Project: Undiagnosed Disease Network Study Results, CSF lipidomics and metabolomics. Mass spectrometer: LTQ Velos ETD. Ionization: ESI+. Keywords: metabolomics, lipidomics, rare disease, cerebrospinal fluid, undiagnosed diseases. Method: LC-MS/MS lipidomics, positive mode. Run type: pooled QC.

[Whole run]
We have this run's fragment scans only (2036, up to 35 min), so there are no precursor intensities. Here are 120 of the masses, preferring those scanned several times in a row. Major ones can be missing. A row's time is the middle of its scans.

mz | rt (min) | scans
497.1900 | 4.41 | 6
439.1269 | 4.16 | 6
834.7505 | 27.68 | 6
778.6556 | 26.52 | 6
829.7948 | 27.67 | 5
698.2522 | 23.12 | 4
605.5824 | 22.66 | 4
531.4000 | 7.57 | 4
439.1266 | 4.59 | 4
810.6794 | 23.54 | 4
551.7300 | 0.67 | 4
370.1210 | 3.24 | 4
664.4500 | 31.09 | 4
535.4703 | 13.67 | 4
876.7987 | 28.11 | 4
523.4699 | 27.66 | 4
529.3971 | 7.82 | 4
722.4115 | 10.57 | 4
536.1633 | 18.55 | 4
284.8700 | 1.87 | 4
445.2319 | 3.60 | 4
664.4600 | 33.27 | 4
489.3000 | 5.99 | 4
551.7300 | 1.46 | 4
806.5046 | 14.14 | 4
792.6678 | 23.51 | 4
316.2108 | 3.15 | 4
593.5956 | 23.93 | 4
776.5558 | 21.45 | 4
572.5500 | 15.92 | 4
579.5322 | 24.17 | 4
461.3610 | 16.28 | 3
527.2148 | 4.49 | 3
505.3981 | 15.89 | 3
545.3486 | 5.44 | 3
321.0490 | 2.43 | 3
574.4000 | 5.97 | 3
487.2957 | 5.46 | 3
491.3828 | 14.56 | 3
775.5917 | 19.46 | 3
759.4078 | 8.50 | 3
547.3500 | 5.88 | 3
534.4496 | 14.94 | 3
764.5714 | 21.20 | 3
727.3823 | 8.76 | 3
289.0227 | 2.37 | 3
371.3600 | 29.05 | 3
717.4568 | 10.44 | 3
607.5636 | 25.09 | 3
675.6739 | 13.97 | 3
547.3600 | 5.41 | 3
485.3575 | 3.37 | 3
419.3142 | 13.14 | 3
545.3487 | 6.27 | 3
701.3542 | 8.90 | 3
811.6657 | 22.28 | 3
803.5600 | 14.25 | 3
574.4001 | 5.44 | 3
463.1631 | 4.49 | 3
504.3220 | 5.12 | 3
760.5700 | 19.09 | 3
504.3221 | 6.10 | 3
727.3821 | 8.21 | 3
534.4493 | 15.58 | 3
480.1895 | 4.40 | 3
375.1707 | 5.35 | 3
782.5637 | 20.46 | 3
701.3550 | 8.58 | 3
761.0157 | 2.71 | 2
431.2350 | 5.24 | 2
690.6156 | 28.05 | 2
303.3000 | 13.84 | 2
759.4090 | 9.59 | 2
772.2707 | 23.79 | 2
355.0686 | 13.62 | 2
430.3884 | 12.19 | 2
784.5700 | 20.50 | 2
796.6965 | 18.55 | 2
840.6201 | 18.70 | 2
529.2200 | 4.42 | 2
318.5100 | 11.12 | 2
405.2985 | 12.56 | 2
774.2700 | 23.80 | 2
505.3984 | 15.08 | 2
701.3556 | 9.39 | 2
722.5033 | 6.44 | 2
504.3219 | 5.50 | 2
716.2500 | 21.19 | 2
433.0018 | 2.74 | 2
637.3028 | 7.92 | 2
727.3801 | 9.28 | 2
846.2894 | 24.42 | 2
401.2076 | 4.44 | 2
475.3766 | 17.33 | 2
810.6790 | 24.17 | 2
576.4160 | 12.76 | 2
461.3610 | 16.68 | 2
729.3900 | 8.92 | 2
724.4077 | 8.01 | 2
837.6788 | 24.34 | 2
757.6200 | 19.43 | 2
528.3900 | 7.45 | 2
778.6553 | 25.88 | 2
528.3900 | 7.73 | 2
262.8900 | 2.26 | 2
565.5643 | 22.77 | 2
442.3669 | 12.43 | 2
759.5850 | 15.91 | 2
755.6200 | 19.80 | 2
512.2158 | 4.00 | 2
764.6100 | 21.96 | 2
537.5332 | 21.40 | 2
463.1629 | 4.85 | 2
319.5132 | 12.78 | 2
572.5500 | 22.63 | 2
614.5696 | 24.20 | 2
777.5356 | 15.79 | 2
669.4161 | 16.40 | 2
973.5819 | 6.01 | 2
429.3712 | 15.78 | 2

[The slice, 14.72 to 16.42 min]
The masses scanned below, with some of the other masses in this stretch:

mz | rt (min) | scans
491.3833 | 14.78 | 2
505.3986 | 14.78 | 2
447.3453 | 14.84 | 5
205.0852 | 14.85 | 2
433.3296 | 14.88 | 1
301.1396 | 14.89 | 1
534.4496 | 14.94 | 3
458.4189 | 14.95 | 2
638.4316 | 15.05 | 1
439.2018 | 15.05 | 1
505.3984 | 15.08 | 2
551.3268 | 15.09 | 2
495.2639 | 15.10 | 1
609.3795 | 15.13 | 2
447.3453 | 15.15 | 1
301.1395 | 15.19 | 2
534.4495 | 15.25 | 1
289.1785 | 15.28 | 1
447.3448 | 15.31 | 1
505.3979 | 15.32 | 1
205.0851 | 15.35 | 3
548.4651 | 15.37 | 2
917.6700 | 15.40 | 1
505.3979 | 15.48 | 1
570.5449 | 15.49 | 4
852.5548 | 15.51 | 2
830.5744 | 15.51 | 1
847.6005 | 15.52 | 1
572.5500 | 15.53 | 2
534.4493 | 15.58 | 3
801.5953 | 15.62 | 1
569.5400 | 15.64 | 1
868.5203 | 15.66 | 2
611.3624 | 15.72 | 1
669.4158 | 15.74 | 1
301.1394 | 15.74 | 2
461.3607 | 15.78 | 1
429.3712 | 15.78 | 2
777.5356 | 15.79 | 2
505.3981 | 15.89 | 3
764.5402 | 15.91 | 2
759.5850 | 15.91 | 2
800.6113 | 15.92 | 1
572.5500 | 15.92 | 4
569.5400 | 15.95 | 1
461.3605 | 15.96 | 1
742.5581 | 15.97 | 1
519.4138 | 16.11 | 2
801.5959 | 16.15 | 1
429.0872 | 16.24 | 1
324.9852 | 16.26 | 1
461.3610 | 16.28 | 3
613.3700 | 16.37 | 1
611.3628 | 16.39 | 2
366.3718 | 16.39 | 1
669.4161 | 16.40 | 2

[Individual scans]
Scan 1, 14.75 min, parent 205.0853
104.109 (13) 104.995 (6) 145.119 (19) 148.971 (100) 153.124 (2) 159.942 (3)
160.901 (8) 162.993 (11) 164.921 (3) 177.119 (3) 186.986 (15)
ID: Ion formula probably C12H13O3+. This scan alone may not settle the call. Some main peaks are unassigned, so the spectrum may be mixed.

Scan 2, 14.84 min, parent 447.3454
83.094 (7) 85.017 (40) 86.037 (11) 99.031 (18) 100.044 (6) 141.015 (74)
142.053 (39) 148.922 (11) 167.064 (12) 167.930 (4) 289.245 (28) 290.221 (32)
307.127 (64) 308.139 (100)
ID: Ion formula probably C28H47O4+. This scan alone may not settle the call. Some main peaks are unassigned, so the spectrum may be mixed.

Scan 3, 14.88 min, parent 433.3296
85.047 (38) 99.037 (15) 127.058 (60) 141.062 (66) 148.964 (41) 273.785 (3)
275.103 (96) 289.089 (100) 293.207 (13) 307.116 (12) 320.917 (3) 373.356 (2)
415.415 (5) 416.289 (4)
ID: Ion formula C27H45O4+; adduct and structure open. This scan alone may not settle the call. Some main peaks are unassigned, so the spectrum may be mixed.

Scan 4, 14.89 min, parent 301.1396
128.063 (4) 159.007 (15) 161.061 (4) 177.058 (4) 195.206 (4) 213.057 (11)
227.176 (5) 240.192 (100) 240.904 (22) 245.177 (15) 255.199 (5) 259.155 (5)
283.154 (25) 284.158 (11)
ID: Ion formula C16H22NaO4+; adduct and structure open. Another ion of the same compound would help confirm this.

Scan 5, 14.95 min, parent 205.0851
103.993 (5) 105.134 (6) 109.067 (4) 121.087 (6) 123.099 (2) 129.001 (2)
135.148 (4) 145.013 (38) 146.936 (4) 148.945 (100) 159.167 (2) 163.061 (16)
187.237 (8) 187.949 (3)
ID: Ion formula C12H13O3+; adduct and structure open. This scan alone may not settle the call. Some main peaks are unassigned, so the spectrum may be mixed.

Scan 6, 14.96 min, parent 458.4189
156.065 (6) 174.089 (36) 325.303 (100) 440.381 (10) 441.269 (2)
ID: Ion formula probably C27H56NO4+. This scan alone may not settle the call. Some main peaks are unassigned, so the spectrum may be mixed.

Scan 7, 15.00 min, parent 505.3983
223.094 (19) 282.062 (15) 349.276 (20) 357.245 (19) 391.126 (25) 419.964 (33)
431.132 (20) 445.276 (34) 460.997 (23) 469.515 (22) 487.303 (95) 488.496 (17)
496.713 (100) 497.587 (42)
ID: Ion formula probably C30H53N2O4+. This scan alone may not settle the call. Some main peaks are unassigned, so the spectrum may be mixed.

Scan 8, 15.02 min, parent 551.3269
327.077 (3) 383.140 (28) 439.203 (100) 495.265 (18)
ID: Losses from the precursor: C4H8 to 495.265. Fragments: 495.265 C30H40O4P+, 439.203 C26H32O4P+, 383.140 C22H24O4P+. [M+H]+ of C34H47O4P; best candidate, uncertain: bis(2,4-ditert-butylphenyl) phenyl phosphate, CC(C)(C)c1ccc(OP(=O)(Oc2ccccc2)Oc2ccc(C(C)(C)C)cc2C(C)(C)C)c(C(C)(C)C)c1. Confidence 0.55.
Possible structures for C34H47O4P [M+H]+ (probability):
  bis(2,4-ditert-butylphenyl) phenyl phosphate, CC(C)(C)c1ccc(OP(=O)(Oc2ccccc2)Oc2ccc(C(C)(C)C)cc2C(C)(C)C)c(C(C)(C)C)c1 (55%)
  other (45%)

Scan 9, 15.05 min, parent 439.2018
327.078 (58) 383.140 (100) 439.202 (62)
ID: Losses from the precursor: C4H8 to 383.140. Ion C26H32O4P+, likely [M+H]+ of C26H31O4P; structure open. Confidence 0.78.

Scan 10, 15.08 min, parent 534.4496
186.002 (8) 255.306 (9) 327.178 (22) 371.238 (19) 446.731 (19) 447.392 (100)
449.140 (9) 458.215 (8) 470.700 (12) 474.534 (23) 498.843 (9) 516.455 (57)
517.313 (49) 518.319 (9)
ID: Ion formula probably C33H60NO4+. This scan alone may not settle the call. Some main peaks are unassigned, so the spectrum may be mixed.

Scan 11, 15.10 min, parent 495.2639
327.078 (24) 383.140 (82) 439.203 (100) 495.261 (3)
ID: Losses from the precursor: C4H8 to 439.203. [M+H]+ of C30H39O4P; best candidate, uncertain: tris(4-tert-butylphenyl) phosphate, CC(C)(C)c1ccc(OP(=O)(Oc2ccc(C(C)(C)C)cc2)Oc2ccc(C(C)(C)C)cc2)cc1. Confidence 0.53.
Possible structures for C30H39O4P [M+H]+ (probability):
  tris(4-tert-butylphenyl) phosphate, CC(C)(C)c1ccc(OP(=O)(Oc2ccc(C(C)(C)C)cc2)Oc2ccc(C(C)(C)C)cc2)cc1 (53%)
  Tris(tert-butylphenyl) phosphate, CC(C)(C)c1ccccc1OP(=O)(Oc1ccccc1C(C)(C)C)Oc1ccccc1C(C)(C)C (9%)
  tris[4-(2-methylpropyl)phenyl] phosphate, CC(C)Cc1ccc(OP(=O)(Oc2ccc(CC(C)C)cc2)Oc2ccc(CC(C)C)cc2)cc1 (6%)
  other (32%)

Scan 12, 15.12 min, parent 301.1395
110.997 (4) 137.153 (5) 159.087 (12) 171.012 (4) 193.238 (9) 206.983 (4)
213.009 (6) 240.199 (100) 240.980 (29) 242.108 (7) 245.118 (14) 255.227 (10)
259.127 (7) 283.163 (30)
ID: Ion formula C16H22NaO4+; adduct and structure open. Another ion of the same compound would help confirm this.

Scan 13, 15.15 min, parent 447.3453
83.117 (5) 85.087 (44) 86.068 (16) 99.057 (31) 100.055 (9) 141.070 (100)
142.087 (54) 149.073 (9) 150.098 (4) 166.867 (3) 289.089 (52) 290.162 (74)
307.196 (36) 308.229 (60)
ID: Ion formula probably C28H47O4+. Some main peaks are unassigned, so the spectrum may be mixed.

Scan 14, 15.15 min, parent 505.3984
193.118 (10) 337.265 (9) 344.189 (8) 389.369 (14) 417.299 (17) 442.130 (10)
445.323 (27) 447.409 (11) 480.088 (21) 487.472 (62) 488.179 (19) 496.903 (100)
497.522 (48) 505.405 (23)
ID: Ion formula probably C30H53N2O4+. This scan alone may not settle the call. Some main peaks are unassigned, so the spectrum may be mixed.

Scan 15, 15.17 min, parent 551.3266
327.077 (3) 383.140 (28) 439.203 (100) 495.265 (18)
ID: Losses from the precursor: C4H8 to 495.265. [M+H]+ of C34H47O4P; best candidate, uncertain: bis(2,4-ditert-butylphenyl) phenyl phosphate, CC(C)(C)c1ccc(OP(=O)(Oc2ccccc2)Oc2ccc(C(C)(C)C)cc2C(C)(C)C)c(C(C)(C)C)c1. Confidence 0.55.
Possible structures for C34H47O4P [M+H]+ (probability):
  bis(2,4-ditert-butylphenyl) phenyl phosphate, CC(C)(C)c1ccc(OP(=O)(Oc2ccccc2)Oc2ccc(C(C)(C)C)cc2C(C)(C)C)c(C(C)(C)C)c1 (55%)
  other (45%)

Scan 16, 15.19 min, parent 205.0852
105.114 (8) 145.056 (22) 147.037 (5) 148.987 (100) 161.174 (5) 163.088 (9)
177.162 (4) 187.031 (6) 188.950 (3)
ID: Ion formula probably C12H13O3+. This scan alone may not settle the call. Some main peaks are unassigned, so the spectrum may be mixed.

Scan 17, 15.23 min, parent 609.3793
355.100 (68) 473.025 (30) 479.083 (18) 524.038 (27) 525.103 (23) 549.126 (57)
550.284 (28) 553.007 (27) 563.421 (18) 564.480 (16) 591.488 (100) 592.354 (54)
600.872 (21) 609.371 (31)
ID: Losses from the precursor: NH3 to 592.354.

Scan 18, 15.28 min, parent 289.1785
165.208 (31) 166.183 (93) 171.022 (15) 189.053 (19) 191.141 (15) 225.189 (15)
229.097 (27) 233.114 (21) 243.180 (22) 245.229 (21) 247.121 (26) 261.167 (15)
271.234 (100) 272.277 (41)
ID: Ion formula probably C18H25O3+. This scan alone may not settle the call. Some main peaks are unassigned, so the spectrum may be mixed.

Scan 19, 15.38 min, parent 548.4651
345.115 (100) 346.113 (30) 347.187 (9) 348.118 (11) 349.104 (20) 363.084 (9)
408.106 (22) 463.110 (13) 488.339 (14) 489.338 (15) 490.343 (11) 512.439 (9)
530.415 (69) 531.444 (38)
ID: Ion formula probably C34H62NO4+. Some main peaks are unassigned, so the spectrum may be mixed.

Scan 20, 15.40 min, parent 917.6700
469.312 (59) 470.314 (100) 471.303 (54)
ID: Ion formula probably C56H92NaO8+. The selected precursor is its M+2 isotope peak. Confidence 0.59.

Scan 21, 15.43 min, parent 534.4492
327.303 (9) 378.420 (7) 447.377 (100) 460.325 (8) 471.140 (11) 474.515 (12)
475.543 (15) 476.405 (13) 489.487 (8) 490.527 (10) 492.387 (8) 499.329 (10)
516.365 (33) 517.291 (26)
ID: Ion formula probably C33H60NO4+. This scan alone may not settle the call. Some main peaks are unassigned, so the spectrum may be mixed.

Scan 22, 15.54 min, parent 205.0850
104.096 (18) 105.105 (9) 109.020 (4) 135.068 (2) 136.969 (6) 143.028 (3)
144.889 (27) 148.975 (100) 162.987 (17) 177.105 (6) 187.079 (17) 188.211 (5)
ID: Ion formula probably C12H13O3+. This scan alone may not settle the call. Some main peaks are unassigned, so the spectrum may be mixed.

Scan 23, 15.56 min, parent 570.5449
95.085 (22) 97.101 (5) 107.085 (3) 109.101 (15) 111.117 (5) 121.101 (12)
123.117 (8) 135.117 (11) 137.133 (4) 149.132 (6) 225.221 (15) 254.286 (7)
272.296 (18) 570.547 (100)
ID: By mass alone: 135.117 C10H15+, 123.117 C9H15+, 121.101 C9H13+, 109.101 C8H13+, 95.085 C7H11+.

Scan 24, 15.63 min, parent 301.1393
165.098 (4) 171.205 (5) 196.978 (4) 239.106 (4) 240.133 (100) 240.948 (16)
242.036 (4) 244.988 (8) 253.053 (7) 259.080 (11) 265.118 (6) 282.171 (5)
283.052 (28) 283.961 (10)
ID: Ion formula probably C16H22NaO4+. Another ion of the same compound would help confirm this.

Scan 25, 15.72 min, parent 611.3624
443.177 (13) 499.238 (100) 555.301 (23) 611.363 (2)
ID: Losses from the precursor: C4H8 to 555.301. Ion formula probably C40H52O3P+. Confidence 0.66. Likely class: Benzene and substituted derivatives.
Possible structures for C40H51O3P [M+H]+ (probability):
  CC(C)(C)c1ccc(OP(Oc2ccc(-c3ccccc3)cc2)Oc2ccc(C(C)(C)C)cc2C(C)(C)C)c(C(C)(C)C)c1 (in silico) (10%)
  other (90%)

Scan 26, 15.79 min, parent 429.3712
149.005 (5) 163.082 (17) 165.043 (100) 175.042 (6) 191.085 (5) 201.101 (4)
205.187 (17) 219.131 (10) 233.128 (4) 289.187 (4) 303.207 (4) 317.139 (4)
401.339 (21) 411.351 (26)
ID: Ion formula C29H49O2+; adduct and structure open. This scan alone may not settle the call. Some main peaks are unassigned, so the spectrum may be mixed.

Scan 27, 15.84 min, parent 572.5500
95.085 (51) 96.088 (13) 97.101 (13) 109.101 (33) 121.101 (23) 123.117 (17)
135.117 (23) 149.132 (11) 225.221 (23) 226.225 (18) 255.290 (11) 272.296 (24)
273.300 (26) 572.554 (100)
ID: By mass alone: 135.117 C10H15+, 123.117 C9H15+, 121.101 C9H13+, 109.101 C8H13+, 95.085 C7H11+.

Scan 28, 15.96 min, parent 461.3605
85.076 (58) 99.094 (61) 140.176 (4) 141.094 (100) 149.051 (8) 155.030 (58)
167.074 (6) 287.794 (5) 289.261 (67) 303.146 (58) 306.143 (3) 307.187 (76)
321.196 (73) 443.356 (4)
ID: Ion formula C29H49O4+; adduct and structure open. This scan alone may not settle the call. Some main peaks are unassigned, so the spectrum may be mixed.

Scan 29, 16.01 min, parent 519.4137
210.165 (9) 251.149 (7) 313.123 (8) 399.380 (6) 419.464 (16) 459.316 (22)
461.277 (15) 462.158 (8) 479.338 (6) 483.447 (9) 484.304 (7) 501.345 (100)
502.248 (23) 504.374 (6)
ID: Ion formula probably C31H55N2O4+. This scan alone may not settle the call. Some main peaks are unassigned, so the spectrum may be mixed.

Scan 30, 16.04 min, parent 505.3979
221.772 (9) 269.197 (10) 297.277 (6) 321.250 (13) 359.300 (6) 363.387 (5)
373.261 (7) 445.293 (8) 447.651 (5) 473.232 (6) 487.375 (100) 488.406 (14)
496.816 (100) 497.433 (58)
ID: Ion formula probably C30H53N2O4+. This scan alone may not settle the call. Some main peaks are unassigned, so the spectrum may be mixed.

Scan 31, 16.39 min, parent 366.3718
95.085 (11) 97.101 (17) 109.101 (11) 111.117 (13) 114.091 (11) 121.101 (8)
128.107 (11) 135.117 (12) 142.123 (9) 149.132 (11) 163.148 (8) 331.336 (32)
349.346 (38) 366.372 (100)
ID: Assigned ions: 349.346 C24H45O+, 331.336 C24H43+, 135.117 C10H15+, 111.117 C8H15+, 97.101 C7H13+, 95.085 C7H11+. Ion C24H48NO+, likely [M+H]+ of C24H47NO; structure open. Confidence 0.98. Likely class: Fatty Acyls.

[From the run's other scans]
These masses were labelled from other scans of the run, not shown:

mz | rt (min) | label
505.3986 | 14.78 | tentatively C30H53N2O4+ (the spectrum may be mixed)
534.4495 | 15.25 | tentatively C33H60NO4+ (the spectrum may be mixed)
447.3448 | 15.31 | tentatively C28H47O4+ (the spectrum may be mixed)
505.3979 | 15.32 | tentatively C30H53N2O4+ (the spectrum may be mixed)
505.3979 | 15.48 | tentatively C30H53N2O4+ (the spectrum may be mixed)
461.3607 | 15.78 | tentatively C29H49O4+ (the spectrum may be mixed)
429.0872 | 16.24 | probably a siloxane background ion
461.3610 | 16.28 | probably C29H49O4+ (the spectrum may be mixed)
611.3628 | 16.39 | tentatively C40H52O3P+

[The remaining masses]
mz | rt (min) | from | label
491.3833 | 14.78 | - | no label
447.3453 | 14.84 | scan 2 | tentatively C28H47O4+ (the spectrum may be mixed)
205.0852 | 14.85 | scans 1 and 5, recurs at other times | tentatively C12H13O3+ (the spectrum may be mixed) (perhaps background, or a peak's tail)
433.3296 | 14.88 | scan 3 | probably C27H45O4+ (the spectrum may be mixed)
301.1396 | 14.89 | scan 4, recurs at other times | probably C16H22NaO4+ (perhaps background, or a peak's tail)
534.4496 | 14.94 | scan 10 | tentatively C33H60NO4+ (the spectrum may be mixed)
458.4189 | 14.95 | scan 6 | tentatively C27H56NO4+ (the spectrum may be mixed)
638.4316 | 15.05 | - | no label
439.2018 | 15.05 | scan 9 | probably C26H31O4P [M+H]+
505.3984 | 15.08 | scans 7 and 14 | tentatively C30H53N2O4+ (the spectrum may be mixed)
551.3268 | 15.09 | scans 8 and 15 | tentatively bis(2,4-ditert-butylphenyl) phenyl phosphate, C34H47O4P [M+H]+, usually a lab contaminant
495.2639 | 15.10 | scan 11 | tentatively tris(4-tert-butylphenyl) phosphate, C30H39O4P [M+H]+, usually a lab contaminant
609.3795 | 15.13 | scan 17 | no label
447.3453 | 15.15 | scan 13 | tentatively C28H47O4+ (the spectrum may be mixed)
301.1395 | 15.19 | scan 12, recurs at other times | probably C16H22NaO4+ (perhaps background, or a peak's tail)
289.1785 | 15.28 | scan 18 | tentatively C18H25O3+ (the spectrum may be mixed)
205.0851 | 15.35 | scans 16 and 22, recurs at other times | tentatively C12H13O3+ (the spectrum may be mixed) (perhaps background, or a peak's tail)
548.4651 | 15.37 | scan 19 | tentatively C34H62NO4+ (the spectrum may be mixed)
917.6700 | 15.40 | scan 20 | perhaps an isotope peak of C56H92NaO8+
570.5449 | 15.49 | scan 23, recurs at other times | no label (perhaps background, or a peak's tail)
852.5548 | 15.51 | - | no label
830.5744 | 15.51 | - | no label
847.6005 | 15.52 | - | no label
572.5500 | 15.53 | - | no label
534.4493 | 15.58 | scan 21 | tentatively C33H60NO4+ (the spectrum may be mixed)
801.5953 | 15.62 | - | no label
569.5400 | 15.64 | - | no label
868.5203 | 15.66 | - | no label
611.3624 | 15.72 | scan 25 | tentatively C40H52O3P+
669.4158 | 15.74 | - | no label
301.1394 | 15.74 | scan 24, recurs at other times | tentatively C16H22NaO4+ (perhaps background, or a peak's tail)
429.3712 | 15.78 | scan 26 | probably C29H49O2+ (the spectrum may be mixed)
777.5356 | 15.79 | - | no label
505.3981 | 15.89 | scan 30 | tentatively C30H53N2O4+ (the spectrum may be mixed)
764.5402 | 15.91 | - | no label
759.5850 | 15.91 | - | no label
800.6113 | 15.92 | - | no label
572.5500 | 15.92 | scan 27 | no label
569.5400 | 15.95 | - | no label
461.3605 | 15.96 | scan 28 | probably C29H49O4+ (the spectrum may be mixed)
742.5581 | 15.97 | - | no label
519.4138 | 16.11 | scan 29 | tentatively C31H55N2O4+ (the spectrum may be mixed)
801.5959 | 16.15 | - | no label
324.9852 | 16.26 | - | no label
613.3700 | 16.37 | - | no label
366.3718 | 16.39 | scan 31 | probably C24H47NO [M+H]+
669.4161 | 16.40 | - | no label